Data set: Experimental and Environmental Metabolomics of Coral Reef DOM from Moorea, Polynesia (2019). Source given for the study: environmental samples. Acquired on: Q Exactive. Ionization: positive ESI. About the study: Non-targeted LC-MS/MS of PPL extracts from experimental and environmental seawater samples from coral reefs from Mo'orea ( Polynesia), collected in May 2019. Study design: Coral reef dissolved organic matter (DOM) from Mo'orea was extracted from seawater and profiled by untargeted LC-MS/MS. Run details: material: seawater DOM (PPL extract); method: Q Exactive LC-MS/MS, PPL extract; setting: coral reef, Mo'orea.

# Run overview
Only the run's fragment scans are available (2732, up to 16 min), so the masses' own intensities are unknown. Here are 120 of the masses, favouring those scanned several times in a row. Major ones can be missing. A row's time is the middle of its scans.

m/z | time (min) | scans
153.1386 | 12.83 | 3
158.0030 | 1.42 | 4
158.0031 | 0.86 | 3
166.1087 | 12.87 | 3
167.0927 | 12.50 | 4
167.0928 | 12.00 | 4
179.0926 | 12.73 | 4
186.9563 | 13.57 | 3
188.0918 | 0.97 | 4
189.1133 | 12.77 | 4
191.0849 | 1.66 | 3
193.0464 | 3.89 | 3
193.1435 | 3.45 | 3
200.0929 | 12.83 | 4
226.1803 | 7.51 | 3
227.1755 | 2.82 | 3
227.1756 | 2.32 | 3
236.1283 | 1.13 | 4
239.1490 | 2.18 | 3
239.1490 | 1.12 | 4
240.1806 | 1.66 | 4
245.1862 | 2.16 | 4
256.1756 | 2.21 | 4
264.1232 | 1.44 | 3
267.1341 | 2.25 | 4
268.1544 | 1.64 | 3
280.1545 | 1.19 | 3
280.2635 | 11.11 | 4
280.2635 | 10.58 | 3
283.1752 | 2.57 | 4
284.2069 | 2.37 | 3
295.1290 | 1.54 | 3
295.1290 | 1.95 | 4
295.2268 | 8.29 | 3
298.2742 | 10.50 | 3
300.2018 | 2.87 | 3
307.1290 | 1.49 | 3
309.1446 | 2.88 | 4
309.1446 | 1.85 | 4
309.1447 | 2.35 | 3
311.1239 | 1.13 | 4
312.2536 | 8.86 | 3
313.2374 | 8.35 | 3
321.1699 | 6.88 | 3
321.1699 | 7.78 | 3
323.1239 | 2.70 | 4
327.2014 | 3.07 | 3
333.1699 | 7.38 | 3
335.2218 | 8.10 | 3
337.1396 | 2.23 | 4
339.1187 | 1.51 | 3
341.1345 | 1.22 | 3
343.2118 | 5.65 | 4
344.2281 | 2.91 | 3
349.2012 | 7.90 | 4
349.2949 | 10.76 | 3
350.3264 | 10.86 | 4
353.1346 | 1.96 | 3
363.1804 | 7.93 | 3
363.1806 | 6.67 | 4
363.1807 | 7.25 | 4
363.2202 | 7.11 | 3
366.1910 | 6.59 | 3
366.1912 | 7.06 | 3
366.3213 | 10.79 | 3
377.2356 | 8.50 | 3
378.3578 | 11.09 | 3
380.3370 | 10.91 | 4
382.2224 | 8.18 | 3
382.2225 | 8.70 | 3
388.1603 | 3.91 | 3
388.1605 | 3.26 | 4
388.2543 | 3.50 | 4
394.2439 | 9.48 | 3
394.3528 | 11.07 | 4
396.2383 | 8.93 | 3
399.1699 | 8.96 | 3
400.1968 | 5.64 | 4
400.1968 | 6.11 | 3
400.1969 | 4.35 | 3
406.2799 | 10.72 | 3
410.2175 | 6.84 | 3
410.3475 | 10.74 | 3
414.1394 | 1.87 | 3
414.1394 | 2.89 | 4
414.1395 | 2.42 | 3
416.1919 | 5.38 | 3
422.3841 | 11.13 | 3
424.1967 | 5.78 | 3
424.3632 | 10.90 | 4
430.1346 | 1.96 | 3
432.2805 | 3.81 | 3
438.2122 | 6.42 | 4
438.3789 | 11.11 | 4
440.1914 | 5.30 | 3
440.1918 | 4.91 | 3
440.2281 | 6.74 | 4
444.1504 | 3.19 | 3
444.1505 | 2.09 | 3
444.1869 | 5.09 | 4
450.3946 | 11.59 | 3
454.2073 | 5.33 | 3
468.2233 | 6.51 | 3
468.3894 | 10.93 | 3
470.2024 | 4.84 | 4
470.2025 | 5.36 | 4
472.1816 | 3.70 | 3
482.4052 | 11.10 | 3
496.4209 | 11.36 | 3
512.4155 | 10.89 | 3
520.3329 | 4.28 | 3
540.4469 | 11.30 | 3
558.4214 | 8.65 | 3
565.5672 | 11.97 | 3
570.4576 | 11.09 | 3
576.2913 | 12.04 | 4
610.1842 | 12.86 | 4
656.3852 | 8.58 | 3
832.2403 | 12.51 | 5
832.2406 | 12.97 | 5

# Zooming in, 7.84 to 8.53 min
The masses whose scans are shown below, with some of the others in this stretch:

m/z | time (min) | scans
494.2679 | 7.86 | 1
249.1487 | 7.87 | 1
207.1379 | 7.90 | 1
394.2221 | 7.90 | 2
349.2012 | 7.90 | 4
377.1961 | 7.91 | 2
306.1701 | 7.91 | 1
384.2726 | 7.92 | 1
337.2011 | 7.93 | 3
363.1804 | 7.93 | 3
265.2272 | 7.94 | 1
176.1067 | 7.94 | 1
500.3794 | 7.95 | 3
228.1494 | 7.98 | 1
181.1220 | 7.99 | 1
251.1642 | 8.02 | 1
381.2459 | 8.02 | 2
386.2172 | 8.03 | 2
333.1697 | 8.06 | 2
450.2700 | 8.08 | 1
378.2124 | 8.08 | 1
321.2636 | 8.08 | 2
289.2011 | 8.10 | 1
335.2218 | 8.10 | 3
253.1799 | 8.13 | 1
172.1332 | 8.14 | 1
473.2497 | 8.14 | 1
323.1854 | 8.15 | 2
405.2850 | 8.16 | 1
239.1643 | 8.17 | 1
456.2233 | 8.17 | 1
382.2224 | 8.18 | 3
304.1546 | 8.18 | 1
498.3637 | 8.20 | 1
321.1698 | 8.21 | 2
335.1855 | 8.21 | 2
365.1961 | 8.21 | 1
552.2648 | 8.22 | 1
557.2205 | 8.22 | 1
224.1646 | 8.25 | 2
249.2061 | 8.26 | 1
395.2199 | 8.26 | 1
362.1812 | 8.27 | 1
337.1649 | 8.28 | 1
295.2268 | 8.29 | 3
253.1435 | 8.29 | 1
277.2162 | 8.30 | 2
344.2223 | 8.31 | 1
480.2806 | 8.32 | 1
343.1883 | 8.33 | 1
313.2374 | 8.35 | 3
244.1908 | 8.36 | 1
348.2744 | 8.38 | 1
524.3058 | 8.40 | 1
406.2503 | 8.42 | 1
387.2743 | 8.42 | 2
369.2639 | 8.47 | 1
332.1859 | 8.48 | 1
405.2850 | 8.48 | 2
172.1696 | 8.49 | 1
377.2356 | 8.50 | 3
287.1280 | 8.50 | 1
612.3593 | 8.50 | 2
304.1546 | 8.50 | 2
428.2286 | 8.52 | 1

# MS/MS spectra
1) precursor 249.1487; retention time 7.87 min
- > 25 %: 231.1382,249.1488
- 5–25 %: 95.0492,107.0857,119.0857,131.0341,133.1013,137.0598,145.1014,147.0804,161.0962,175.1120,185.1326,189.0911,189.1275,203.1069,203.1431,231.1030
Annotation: Ion C15H21O3+, likely [M+H]+ of C15H20O3; structure open. Estimated probability 0.81. Class: Prenol lipids.
Peaks:
- m/z 95.0492 C6H7O+
- m/z 107.0857 C8H11+
- m/z 119.0857 C9H11+
- m/z 133.1013 C10H13+
- m/z 137.0598 C8H9O2+
- m/z 145.1014 C11H13+
- m/z 147.0804 C10H11O+
- m/z 161.0962 C11H13O+
- m/z 175.1120 C12H15O+
- m/z 185.1326 C14H17+
- m/z 189.0911 C12H13O2+
- m/z 189.1275 C13H17O+
- m/z 203.1069 C13H15O2+
- m/z 203.1431 C14H19O+
- m/z 231.1382 C15H19O2+
- m/z 249.1488 C15H21O3+ precursor

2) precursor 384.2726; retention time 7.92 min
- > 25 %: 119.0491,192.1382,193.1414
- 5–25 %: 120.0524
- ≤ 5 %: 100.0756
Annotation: Ion formula probably C24H35N2O2+. What was isolated is the M+1 isotope of that ion. Estimated probability 0.80.

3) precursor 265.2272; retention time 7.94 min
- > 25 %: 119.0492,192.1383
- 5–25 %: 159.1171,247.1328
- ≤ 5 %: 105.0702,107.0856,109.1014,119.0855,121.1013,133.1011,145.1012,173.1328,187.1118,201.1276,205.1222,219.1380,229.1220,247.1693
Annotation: Ion formula probably C16H29N2O+. The call may need more than this one scan. Estimated probability 0.51.
Peaks:
- m/z 119.0492 C8H7O+
- m/z 145.1012 C11H13+
- m/z 173.1328 C13H17+
- m/z 192.1383 C12H18NO+

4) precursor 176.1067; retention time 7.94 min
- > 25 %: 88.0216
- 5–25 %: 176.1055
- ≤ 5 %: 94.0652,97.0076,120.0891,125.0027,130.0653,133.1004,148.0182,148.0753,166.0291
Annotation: Composition C11H14NO+; not identified further. A better scan would help confirm this. Some main peaks are unassigned, so the spectrum may be mixed.

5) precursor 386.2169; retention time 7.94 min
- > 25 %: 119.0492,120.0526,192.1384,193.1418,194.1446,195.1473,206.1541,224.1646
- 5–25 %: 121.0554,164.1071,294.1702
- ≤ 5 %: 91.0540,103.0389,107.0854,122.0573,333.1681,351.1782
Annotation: Ion formula probably C19H32NO7+. A better scan would help confirm this.

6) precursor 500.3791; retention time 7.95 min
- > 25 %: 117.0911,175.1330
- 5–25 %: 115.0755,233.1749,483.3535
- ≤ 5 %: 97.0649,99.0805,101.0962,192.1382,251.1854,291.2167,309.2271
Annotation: [M+NH4]+ of C24H50O9, probably PPG (8), CC(O)COC(C)COC(C)COC(C)COC(C)COC(C)COC(C)COC(C)CO. Estimated probability 0.77. Class: Organooxygen compounds.
Peaks:
- m/z 99.0805 C6H11O+
- m/z 101.0962 C6H13O+
- m/z 115.0755 C6H11O2+
- m/z 117.0911 C6H13O2+
- m/z 175.1330 C9H19O3+
- m/z 233.1749 C12H25O4+
- m/z 483.3535 C24H51O9+
Candidates for C24H50O9 [M+NH4]+, with the chance of each:
- 77% PPG (8), CC(O)COC(C)COC(C)COC(C)COC(C)COC(C)COC(C)COC(C)CO
- 5% OCCCOCCCOCCCOCCCOCCCOCCCOCCCOCCCO
- 4% CC(O)COC(C)COC(C)COC(C)COCC(C)OCC(C)OCC(C)OCC(C)O
- 14% not listed

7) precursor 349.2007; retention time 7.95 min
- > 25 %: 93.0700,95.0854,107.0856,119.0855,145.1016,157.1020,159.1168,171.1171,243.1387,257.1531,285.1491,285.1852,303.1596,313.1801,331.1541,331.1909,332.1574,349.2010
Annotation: Ion C20H29O5+, likely [M+H]+ of C20H28O5; structure open. Estimated probability 0.88.
Peaks:
- m/z 93.0700 C7H9+
- m/z 95.0854 C7H11+
- m/z 107.0856 C8H11+
- m/z 119.0855 C9H11+
- m/z 145.1016 C11H13+
- m/z 157.1020 C12H13+
- m/z 159.1168 C12H15+
- m/z 171.1171 C13H15+
- m/z 243.1387 C16H19O2+
- m/z 257.1531 C17H21O2+
- m/z 285.1491 C18H21O3+
- m/z 285.1852 C19H25O2+
- m/z 303.1596 C18H23O4+
- m/z 313.1801 C20H25O3+
- m/z 331.1909 C20H27O4+
- m/z 349.2010 C20H29O5+ precursor

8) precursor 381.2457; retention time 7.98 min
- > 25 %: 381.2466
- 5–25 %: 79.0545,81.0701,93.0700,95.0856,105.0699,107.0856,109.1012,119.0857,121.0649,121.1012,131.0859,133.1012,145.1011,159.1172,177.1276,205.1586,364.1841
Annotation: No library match. Ranked ion formulas (unconfirmed): C22H37O3S+ 0.44. Fragments with one fitting formula: 159.1172 C12H15+, 145.1011 C11H13+, 133.1012 C10H13+, 131.0859 C10H11+, 121.1012 C9H13+, 121.0649 C8H9O+, 119.0857 C9H11+, 109.1012 C8H13+, 107.0856 C8H11+, 105.0699 C8H9+, 95.0856 C7H11+, 93.0700 C7H9+, 81.0701 C6H9+, 79.0545 C6H7+.

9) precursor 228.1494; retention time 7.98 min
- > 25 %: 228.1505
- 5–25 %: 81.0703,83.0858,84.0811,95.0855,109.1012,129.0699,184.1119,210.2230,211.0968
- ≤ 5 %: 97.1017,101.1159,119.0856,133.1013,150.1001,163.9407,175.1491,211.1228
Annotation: Ion formula probably C14H18N3+. Estimated probability 0.77.
Peaks:
- m/z 81.0703 C6H9+
- m/z 83.0858 C6H11+
- m/z 84.0811 C5H10N+
- m/z 95.0855 C7H11+
- m/z 97.1017 C7H13+
- m/z 109.1012 C8H13+
- m/z 119.0856 C9H11+
- m/z 129.0699 C10H9+
- m/z 133.1013 C10H13+
- m/z 184.1119 C13H14N+
- m/z 211.1228 C14H15N2+
- m/z 228.1505 C14H18N3+ precursor

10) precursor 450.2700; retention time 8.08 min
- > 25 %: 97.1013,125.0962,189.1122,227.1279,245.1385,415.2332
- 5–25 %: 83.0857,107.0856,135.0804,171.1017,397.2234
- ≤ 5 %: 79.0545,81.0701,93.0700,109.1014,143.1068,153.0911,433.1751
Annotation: Ion formula probably C21H40NO9+.
Peaks:
- m/z 83.0857 C6H11+
- m/z 97.1013 C7H13+
- m/z 107.0856 C8H11+
- m/z 125.0962 C8H13O+
- m/z 135.0804 C9H11O+
- m/z 153.0911 C9H13O2+
- m/z 171.1017 C9H15O3+
- m/z 189.1122 C9H17O4+
- m/z 227.1279 C12H19O4+
- m/z 245.1385 C12H21O5+
- m/z 397.2234 C21H33O7+
- m/z 415.2332 C21H35O8+

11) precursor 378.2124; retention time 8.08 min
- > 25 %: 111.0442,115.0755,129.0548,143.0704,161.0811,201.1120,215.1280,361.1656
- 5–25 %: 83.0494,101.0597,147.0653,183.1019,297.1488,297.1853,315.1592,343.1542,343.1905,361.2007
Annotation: Tentatively 9-[2-(5-carboxypentanoyloxy)ethoxy]-9-oxononanoic acid, O=C(O)CCCCCCCC(=O)OCCOC(=O)CCCCC(=O)O or a related isomer (C17H28O8, [M+NH4]+). Estimated probability 0.50.
Peaks:
- m/z 83.0494 C5H7O+
- m/z 101.0597 C5H9O2+
- m/z 111.0442 C6H7O2+
- m/z 115.0755 C6H11O2+
- m/z 129.0548 C6H9O3+
- m/z 143.0704 C7H11O3+
- m/z 147.0653 C6H11O4+
- m/z 161.0811 C7H13O4+
- m/z 183.1019 C10H15O3+
- m/z 201.1120 C10H17O4+
- m/z 215.1280 C11H19O4+

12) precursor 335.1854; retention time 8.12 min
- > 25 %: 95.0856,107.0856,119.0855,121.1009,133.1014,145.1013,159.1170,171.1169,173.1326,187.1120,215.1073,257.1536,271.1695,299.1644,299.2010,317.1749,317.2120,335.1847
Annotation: Composition C19H27O5+; not identified further. Estimated probability 1.00.
Peaks:
- m/z 95.0856 C7H11+
- m/z 107.0856 C8H11+
- m/z 119.0855 C9H11+
- m/z 121.1009 C9H13+
- m/z 133.1014 C10H13+
- m/z 145.1013 C11H13+
- m/z 159.1170 C12H15+
- m/z 171.1169 C13H15+
- m/z 173.1326 C13H17+
- m/z 187.1120 C13H15O+
- m/z 215.1073 C14H15O2+
- m/z 257.1536 C17H21O2+
- m/z 271.1695 C18H23O2+
- m/z 299.1644 C19H23O3+
- m/z 317.1749 C19H25O4+
- m/z 335.1847 C19H27O5+ precursor

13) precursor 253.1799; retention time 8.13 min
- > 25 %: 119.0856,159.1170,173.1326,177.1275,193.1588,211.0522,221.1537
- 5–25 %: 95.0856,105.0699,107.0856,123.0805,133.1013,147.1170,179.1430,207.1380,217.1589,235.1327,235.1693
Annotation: Ion C15H25O3+, likely [M+H]+ of C15H24O3; structure open. Estimated probability 0.74.
Peaks:
- m/z 95.0856 C7H11+
- m/z 105.0699 C8H9+
- m/z 107.0856 C8H11+
- m/z 119.0856 C9H11+
- m/z 123.0805 C8H11O+
- m/z 133.1013 C10H13+
- m/z 147.1170 C11H15+
- m/z 159.1170 C12H15+
- m/z 173.1326 C13H17+
- m/z 177.1275 C12H17O+
- m/z 179.1430 C12H19O+
- m/z 193.1588 C13H21O+
- m/z 207.1380 C13H19O2+
- m/z 217.1589 C15H21O+
- m/z 221.1537 C14H21O2+
- m/z 235.1693 C15H23O2+

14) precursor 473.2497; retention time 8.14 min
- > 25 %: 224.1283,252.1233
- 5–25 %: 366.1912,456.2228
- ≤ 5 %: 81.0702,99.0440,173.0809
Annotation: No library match. Ranked ion formulas (unconfirmed): C22H37N2O9+ 0.80; C23H41N2O4S2+ 0.15. If C22H37N2O9+: fragments: 456.2228 C22H34NO9+, 366.1912 C19H28NO6+, 252.1233 C13H18NO4+, 224.1283 C12H18NO3+, 99.0440 C5H7O2+. Losses from the precursor: NH3 to 456.2228.

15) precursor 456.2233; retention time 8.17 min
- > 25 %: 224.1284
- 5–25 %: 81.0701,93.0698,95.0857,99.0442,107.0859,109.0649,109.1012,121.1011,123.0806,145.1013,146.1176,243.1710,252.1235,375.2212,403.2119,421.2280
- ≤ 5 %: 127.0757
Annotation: Ion formula probably C22H34NO9+. Estimated probability 0.56.
Peaks:
- m/z 81.0701 C6H9+
- m/z 93.0698 C7H9+
- m/z 95.0857 C7H11+
- m/z 99.0442 C5H7O2+
- m/z 107.0859 C8H11+
- m/z 109.0649 C7H9O+
- m/z 109.1012 C8H13+
- m/z 121.1011 C9H13+
- m/z 123.0806 C8H11O+
- m/z 127.0757 C7H11O2+
- m/z 145.1013 C11H13+
- m/z 224.1284 C12H18NO3+
- m/z 252.1235 C13H18NO4+

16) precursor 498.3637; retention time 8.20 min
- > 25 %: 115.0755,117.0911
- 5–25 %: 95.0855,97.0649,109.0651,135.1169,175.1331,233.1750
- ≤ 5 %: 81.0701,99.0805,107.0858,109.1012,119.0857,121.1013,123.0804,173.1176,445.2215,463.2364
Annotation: Ion C24H52NO9+, likely [M+NH4]+ of C24H48O9; structure open. Estimated probability 0.87.
Peaks:
- m/z 81.0701 C6H9+
- m/z 95.0855 C7H11+
- m/z 97.0649 C6H9O+
- m/z 99.0805 C6H11O+
- m/z 107.0858 C8H11+
- m/z 109.0651 C7H9O+
- m/z 109.1012 C8H13+
- m/z 115.0755 C6H11O2+
- m/z 117.0911 C6H13O2+
- m/z 121.1013 C9H13+
- m/z 123.0804 C8H11O+
- m/z 135.1169 C10H15+
- m/z 173.1176 C9H17O3+
- m/z 175.1331 C9H19O3+
- m/z 233.1750 C12H25O4+

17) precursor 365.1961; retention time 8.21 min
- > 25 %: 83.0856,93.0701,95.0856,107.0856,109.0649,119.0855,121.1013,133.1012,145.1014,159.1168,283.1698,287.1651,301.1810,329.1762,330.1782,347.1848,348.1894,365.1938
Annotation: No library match. No confident formula. Losses from the precursor: H2O to 347.1848, CH2O2 + H2O to 301.1810. Fragments with one fitting formula: 159.1168 C12H15+, 145.1014 C11H13+, 133.1012 C10H13+, 121.1013 C9H13+, 119.0855 C9H11+, 109.0649 C7H9O+, 107.0856 C8H11+, 95.0856 C7H11+, 93.0701 C7H9+, 83.0856 C6H11+.

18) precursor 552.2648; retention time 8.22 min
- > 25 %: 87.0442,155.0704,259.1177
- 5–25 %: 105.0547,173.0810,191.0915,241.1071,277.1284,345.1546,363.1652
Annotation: [M+NH4]+ of C24H38O13, probably CC(O)CC(=O)OC(C)CC(=O)OC(C)CC(=O)OC(C)CC(=O)OC(C)CC(=O)OC(C)CC(=O)O. Estimated probability 0.76. Class: Carboxylic acids and derivatives.
Peaks:
- m/z 87.0442 C4H7O2+
- m/z 105.0547 C4H9O3+
- m/z 155.0704 C8H11O3+
- m/z 173.0810 C8H13O4+
- m/z 191.0915 C8H15O5+
- m/z 241.1071 C12H17O5+
- m/z 259.1177 C12H19O6+
- m/z 277.1284 C12H21O7+
- m/z 345.1546 C16H25O8+
- m/z 363.1652 C16H27O9+
Candidates for C24H38O13 [M+NH4]+, with the chance of each:
- 76% CC(O)CC(=O)OC(C)CC(=O)OC(C)CC(=O)OC(C)CC(=O)OC(C)CC(=O)OC(C)CC(=O)O
- 24% not listed

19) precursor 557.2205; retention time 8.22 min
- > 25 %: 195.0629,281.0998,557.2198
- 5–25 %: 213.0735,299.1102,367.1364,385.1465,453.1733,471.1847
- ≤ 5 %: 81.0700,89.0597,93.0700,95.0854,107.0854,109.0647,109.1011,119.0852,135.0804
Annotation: Comes out with scan 18, and together they fit one molecule, C24H38O13, as [M+NH4]+ there and [M+Na]+ here. [M+Na]+ of C24H38O13, probably CC(O)CC(=O)OC(C)CC(=O)OC(C)CC(=O)OC(C)CC(=O)OC(C)CC(=O)OC(C)CC(=O)O. Estimated probability 0.78. Class: Carboxylic acids and derivatives.
Peaks:
- m/z 81.0700 C6H9+
- m/z 93.0700 C7H9+
- m/z 95.0854 C7H11+
- m/z 107.0854 C8H11+
- m/z 119.0852 C9H11+
- m/z 195.0629 C8H12NaO4+
- m/z 213.0735 C8H14NaO5+
- m/z 281.0998 C12H18NaO6+
- m/z 299.1102 C12H20NaO7+
- m/z 367.1364 C16H24NaO8+
- m/z 385.1465 C16H26NaO9+
- m/z 453.1733 C20H30NaO10+
- m/z 471.1847 C20H32NaO11+
- m/z 557.2198 C24H38NaO13+ precursor
Candidates for C24H38O13 [M+Na]+, with the chance of each:
- 78% CC(O)CC(=O)OC(C)CC(=O)OC(C)CC(=O)OC(C)CC(=O)OC(C)CC(=O)OC(C)CC(=O)O
- 22% not listed

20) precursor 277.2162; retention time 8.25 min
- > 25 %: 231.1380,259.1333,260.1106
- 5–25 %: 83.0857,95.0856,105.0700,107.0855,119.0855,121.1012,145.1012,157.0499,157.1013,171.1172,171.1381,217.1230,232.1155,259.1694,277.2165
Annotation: Ion C18H29O2+, likely [M+H]+ of C18H28O2; structure open.

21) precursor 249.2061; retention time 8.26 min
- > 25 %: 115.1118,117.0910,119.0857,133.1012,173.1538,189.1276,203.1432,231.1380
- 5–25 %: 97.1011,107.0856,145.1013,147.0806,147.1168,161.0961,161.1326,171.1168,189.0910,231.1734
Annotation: Ion C13H29O4+, likely [M+H]+ of C13H28O4; structure open.

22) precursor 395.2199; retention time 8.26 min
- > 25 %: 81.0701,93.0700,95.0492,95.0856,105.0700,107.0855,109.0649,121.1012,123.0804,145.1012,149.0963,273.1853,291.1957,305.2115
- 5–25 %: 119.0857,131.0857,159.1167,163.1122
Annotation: Ion formula probably C19H36ClO6+. Another ion of the same compound would help confirm this. Estimated probability 0.55.
Peaks:
- m/z 81.0701 C6H9+
- m/z 93.0700 C7H9+
- m/z 95.0492 C6H7O+
- m/z 95.0856 C7H11+
- m/z 105.0700 C8H9+
- m/z 107.0855 C8H11+
- m/z 109.0649 C7H9O+
- m/z 119.0857 C9H11+
- m/z 121.1012 C9H13+
- m/z 123.0804 C8H11O+
- m/z 131.0857 C10H11+
- m/z 145.1012 C11H13+
- m/z 149.0963 C10H13O+
- m/z 159.1167 C12H15+
- m/z 163.1122 C11H15O+
- m/z 273.1853 C18H25O2+
- m/z 291.1957 C18H27O3+
- m/z 305.2115 C19H29O3+

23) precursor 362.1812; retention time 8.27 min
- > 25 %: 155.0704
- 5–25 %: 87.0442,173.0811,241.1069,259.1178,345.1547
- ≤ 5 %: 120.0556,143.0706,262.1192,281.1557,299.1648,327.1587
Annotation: Tentatively CC1CC(=O)OC(C)CC(=O)OC(C)CC(=O)OC(C)CC(=O)O1 (C16H24O8, [M+NH4]+). Estimated probability 0.53.
Peaks:
- m/z 87.0442 C4H7O2+
- m/z 155.0704 C8H11O3+
- m/z 173.0811 C8H13O4+
- m/z 241.1069 C12H17O5+
- m/z 259.1178 C12H19O6+
- m/z 345.1547 C16H25O8+
Candidates for C16H24O8 [M+NH4]+, with the chance of each:
- 53% CC1CC(=O)OC(C)CC(=O)OC(C)CC(=O)OC(C)CC(=O)O1
- 47% not listed

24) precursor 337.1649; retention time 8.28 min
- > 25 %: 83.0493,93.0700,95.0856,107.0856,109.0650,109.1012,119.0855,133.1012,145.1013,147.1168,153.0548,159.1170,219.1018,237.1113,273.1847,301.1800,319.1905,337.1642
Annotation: Ion C18H25O6+, likely [M+H]+ of C18H24O6; structure open. Estimated probability 0.84.
Peaks:
- m/z 83.0493 C5H7O+
- m/z 93.0700 C7H9+
- m/z 95.0856 C7H11+
- m/z 107.0856 C8H11+
- m/z 109.0650 C7H9O+
- m/z 109.1012 C8H13+
- m/z 119.0855 C9H11+
- m/z 133.1012 C10H13+
- m/z 145.1013 C11H13+
- m/z 147.1168 C11H15+
- m/z 153.0548 C8H9O3+
- m/z 159.1170 C12H15+
- m/z 219.1018 C13H15O3+
- m/z 337.1642 C18H25O6+ precursor

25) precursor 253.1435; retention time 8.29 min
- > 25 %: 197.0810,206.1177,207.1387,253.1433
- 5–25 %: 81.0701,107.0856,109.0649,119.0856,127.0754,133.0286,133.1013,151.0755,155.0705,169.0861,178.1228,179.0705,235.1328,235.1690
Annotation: Ion C14H21O4+, likely [M+H]+ of C14H20O4; structure open. Estimated probability 0.88.
Peaks:
- m/z 81.0701 C6H9+
- m/z 107.0856 C8H11+
- m/z 109.0649 C7H9O+
- m/z 119.0856 C9H11+
- m/z 127.0754 C7H11O2+
- m/z 133.0286 C8H5O2+
- m/z 133.1013 C10H13+
- m/z 151.0755 C9H11O2+
- m/z 155.0705 C8H11O3+
- m/z 169.0861 C9H13O3+
- m/z 179.0705 C10H11O3+
- m/z 197.0810 C10H13O4+
- m/z 207.1387 C13H19O2+
- m/z 235.1328 C14H19O3+
- m/z 253.1433 C14H21O4+ precursor

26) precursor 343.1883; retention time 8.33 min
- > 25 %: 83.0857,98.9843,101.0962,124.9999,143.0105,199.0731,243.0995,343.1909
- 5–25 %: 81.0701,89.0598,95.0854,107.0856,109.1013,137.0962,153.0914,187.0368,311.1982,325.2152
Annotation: Tentatively bis(2-butoxyethyl) 2-hydroxyethyl phosphate, CCCCOCCOP(=O)(OCCO)OCCOCCCC (C14H31O7P, [M+H]+). Estimated probability 0.61. Class: Organic phosphoric acids and derivatives.
Peaks:
- m/z 81.0701 C6H9+
- m/z 83.0857 C6H11+
- m/z 89.0598 C4H9O2+
- m/z 95.0854 C7H11+
- m/z 98.9843 H4O4P+
- m/z 101.0962 C6H13O+
- m/z 107.0856 C8H11+
- m/z 109.1013 C8H13+
- m/z 124.9999 C2H6O4P+
- m/z 137.0962 C9H13O+
- m/z 143.0105 C2H8O5P+
- m/z 153.0914 C9H13O2+
- m/z 187.0368 C4H12O6P+
- m/z 199.0731 C6H16O5P+
- m/z 243.0995 C8H20O6P+
- m/z 343.1909 C14H32O7P+ precursor
Candidates for C14H31O7P [M+H]+, with the chance of each:
- 61% bis(2-butoxyethyl) 2-hydroxyethyl phosphate, CCCCOCCOP(=O)(OCCO)OCCOCCCC
- 5% CCCCOCCOCCOP(=O)(O)OCCOCCCC (in silico)
- 34% not listed

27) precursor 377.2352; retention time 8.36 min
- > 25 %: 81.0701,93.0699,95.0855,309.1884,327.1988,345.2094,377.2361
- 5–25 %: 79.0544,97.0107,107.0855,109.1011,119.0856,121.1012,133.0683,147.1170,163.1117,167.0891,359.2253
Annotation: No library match. No confident formula. Losses from the precursor: H2O to 359.2253, CH4O to 345.2094. Fragments with one fitting formula: 163.1117 C11H15O+, 147.1170 C11H15+, 121.1012 C9H13+, 119.0856 C9H11+, 109.1011 C8H13+, 107.0855 C8H11+, 95.0855 C7H11+, 93.0699 C7H9+, 81.0701 C6H9+, 79.0544 C6H7+.

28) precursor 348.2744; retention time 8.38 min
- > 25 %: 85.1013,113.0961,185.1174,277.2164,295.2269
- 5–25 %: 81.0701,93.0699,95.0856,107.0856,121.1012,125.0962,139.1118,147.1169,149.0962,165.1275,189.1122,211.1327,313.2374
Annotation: A weak lead: FA 18:1;O3, C18H34O5, [M+NH4]+. Estimated probability 0.58.
Peaks:
- m/z 81.0701 C6H9+
- m/z 85.1013 C6H13+
- m/z 93.0699 C7H9+
- m/z 95.0856 C7H11+
- m/z 107.0856 C8H11+
- m/z 113.0961 C7H13O+
- m/z 121.1012 C9H13+
- m/z 125.0962 C8H13O+
- m/z 139.1118 C9H15O+
- m/z 147.1169 C11H15+
- m/z 149.0962 C10H13O+
- m/z 165.1275 C11H17O+
- m/z 185.1174 C10H17O3+
- m/z 189.1122 C9H17O4+
- m/z 277.2164 C18H29O2+
- m/z 295.2269 C18H31O3+
- m/z 313.2374 C18H33O4+

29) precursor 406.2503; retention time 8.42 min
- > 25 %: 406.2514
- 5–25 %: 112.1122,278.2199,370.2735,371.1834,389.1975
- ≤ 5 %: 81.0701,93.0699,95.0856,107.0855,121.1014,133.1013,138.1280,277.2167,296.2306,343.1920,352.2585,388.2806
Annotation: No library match. No confident formula. Losses from the precursor: HCl to 370.2735. Fragments with one fitting formula: 138.1280 C9H16N+, 133.1013 C10H13+, 121.1014 C9H13+, 112.1122 C7H14N+, 107.0855 C8H11+, 95.0856 C7H11+, 93.0699 C7H9+, 81.0701 C6H9+.

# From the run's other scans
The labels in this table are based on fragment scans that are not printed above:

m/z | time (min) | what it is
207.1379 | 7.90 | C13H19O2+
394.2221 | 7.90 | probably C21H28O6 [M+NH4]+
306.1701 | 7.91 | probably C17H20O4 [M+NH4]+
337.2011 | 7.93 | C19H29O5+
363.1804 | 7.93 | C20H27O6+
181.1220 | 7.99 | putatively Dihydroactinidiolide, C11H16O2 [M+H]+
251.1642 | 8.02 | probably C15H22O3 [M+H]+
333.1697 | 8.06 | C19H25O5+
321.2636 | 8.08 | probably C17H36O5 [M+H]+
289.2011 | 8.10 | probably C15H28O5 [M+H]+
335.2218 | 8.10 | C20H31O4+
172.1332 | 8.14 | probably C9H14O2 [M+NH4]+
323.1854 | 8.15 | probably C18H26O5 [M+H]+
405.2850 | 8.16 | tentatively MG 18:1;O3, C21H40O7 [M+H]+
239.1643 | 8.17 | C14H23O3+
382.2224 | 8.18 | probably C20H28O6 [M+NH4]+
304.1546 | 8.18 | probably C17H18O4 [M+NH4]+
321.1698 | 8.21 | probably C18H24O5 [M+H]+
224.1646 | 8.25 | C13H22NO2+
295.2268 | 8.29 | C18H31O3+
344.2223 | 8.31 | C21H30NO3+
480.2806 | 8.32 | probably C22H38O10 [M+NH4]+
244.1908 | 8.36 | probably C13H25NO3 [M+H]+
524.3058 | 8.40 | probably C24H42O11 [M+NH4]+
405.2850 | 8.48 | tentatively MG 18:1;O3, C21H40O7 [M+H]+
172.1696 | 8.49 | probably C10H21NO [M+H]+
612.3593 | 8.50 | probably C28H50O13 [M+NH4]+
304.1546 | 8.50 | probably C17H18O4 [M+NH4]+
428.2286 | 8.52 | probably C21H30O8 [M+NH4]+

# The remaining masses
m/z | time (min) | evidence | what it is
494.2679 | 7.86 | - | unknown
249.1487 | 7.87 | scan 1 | probably C15H20O3 [M+H]+
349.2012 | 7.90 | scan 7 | probably C20H28O5 [M+H]+
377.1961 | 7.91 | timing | probably [M+H]+ of the molecule that gives 394.2221 (C21H28O6)
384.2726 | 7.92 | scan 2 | perhaps an isotope peak of C24H35N2O2+
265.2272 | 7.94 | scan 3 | tentatively C16H29N2O+
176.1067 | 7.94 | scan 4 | probably C11H14NO+ (the spectrum may be mixed)
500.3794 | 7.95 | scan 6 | likely PPG (8), C24H50O9 [M+NH4]+, usually a lab contaminant
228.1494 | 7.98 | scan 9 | tentatively C14H18N3+
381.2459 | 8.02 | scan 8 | unknown
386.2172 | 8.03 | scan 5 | tentatively C19H32NO7+
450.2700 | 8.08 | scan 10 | tentatively C21H40NO9+
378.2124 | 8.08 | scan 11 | tentatively 9-[2-(5-carboxypentanoyloxy)ethoxy]-9-oxononanoic acid or an isomer, C17H28O8 [M+NH4]+, usually a lab contaminant
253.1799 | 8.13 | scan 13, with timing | probably [M+H-2H2O]+ of the molecule that gives 289.2011 (C15H28O5)
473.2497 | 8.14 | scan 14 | unknown
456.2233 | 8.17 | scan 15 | tentatively C22H34NO9+
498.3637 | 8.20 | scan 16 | probably C24H48O9 [M+NH4]+
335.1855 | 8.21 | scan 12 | C19H27O5+
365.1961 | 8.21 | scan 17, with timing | probably [M+H]+ of the molecule that gives 382.2224 (C20H28O6)
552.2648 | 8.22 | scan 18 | likely CC(O)CC(=O)OC(C)CC(=O)OC(C)CC(=O)OC(C)CC(=O)OC(C)CC(=O)OC(C)CC(=O)O, C24H38O13 [M+NH4]+, usually a lab contaminant
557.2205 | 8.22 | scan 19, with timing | probably [M+Na]+ of the molecule that gives 552.2648 (C24H38O13), usually a lab contaminant
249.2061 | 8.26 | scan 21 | probably C13H28O4 [M+H]+
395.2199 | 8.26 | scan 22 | tentatively C19H36ClO6+
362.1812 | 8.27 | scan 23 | tentatively CC1CC(=O)OC(C)CC(=O)OC(C)CC(=O)OC(C)CC(=O)O1, C16H24O8 [M+NH4]+
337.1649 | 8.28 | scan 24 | probably C18H24O6 [M+H]+
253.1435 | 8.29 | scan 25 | probably C14H20O4 [M+H]+
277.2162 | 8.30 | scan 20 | probably C18H28O2 [M+H]+
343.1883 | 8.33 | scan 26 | tentatively bis(2-butoxyethyl) 2-hydroxyethyl phosphate, C14H31O7P [M+H]+, usually a lab contaminant
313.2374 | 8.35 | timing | probably [M+H-H2O]+ of the molecule that gives 348.2744 (tentatively FA 18:1;O3)
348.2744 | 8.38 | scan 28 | tentatively FA 18:1;O3, C18H34O5 [M+NH4]+
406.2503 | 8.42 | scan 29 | unknown
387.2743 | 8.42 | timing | probably [M+H-H2O]+ of the molecule that gives 405.2850 (tentatively MG 18:1;O3)
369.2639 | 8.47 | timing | probably [M+H-2H2O]+ of the molecule that gives 405.2850 (tentatively MG 18:1;O3)
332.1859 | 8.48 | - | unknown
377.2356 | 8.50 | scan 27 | unknown
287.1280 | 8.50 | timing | probably [M+H]+ of the molecule that gives 304.1546 (C17H18O4)

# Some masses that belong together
- At 7.90 min, 2 masses probably come from one molecule, C21H28O6: 394.2221 [M+NH4]+ and 377.1961 [M+H]+.
- At 8.10 min, 2 masses probably come from one molecule, C15H28O5: 289.2011 [M+H]+ and 253.1799 [M+H-2H2O]+.
- At 8.18 min, 2 masses probably come from one molecule, C20H28O6: 382.2224 [M+NH4]+ and 365.1961 [M+H]+.
- At 8.22 min, 2 masses probably come from one molecule, likely CC(O)CC(=O)OC(C)CC(=O)OC(C)CC(=O)OC(C)CC(=O)OC(C)CC(=O)OC(C)CC(=O)O (C24H38O13), usually a lab contaminant: 552.2648 [M+NH4]+ and 557.2205 [M+Na]+.
- At 8.38 min, 2 masses probably come from one molecule, tentatively FA 18:1;O3 (C18H34O5): 348.2744 [M+NH4]+ and 313.2374 [M+H-H2O]+.
- At 8.48 min, 3 masses probably come from one molecule, tentatively MG 18:1;O3 (C21H40O7): 405.2850 [M+H]+, 387.2743 [M+H-H2O]+ and 369.2639 [M+H-2H2O]+.
- At 8.50 min, 2 masses probably come from one molecule, C17H18O4: 304.1546 [M+NH4]+ and 287.1280 [M+H]+.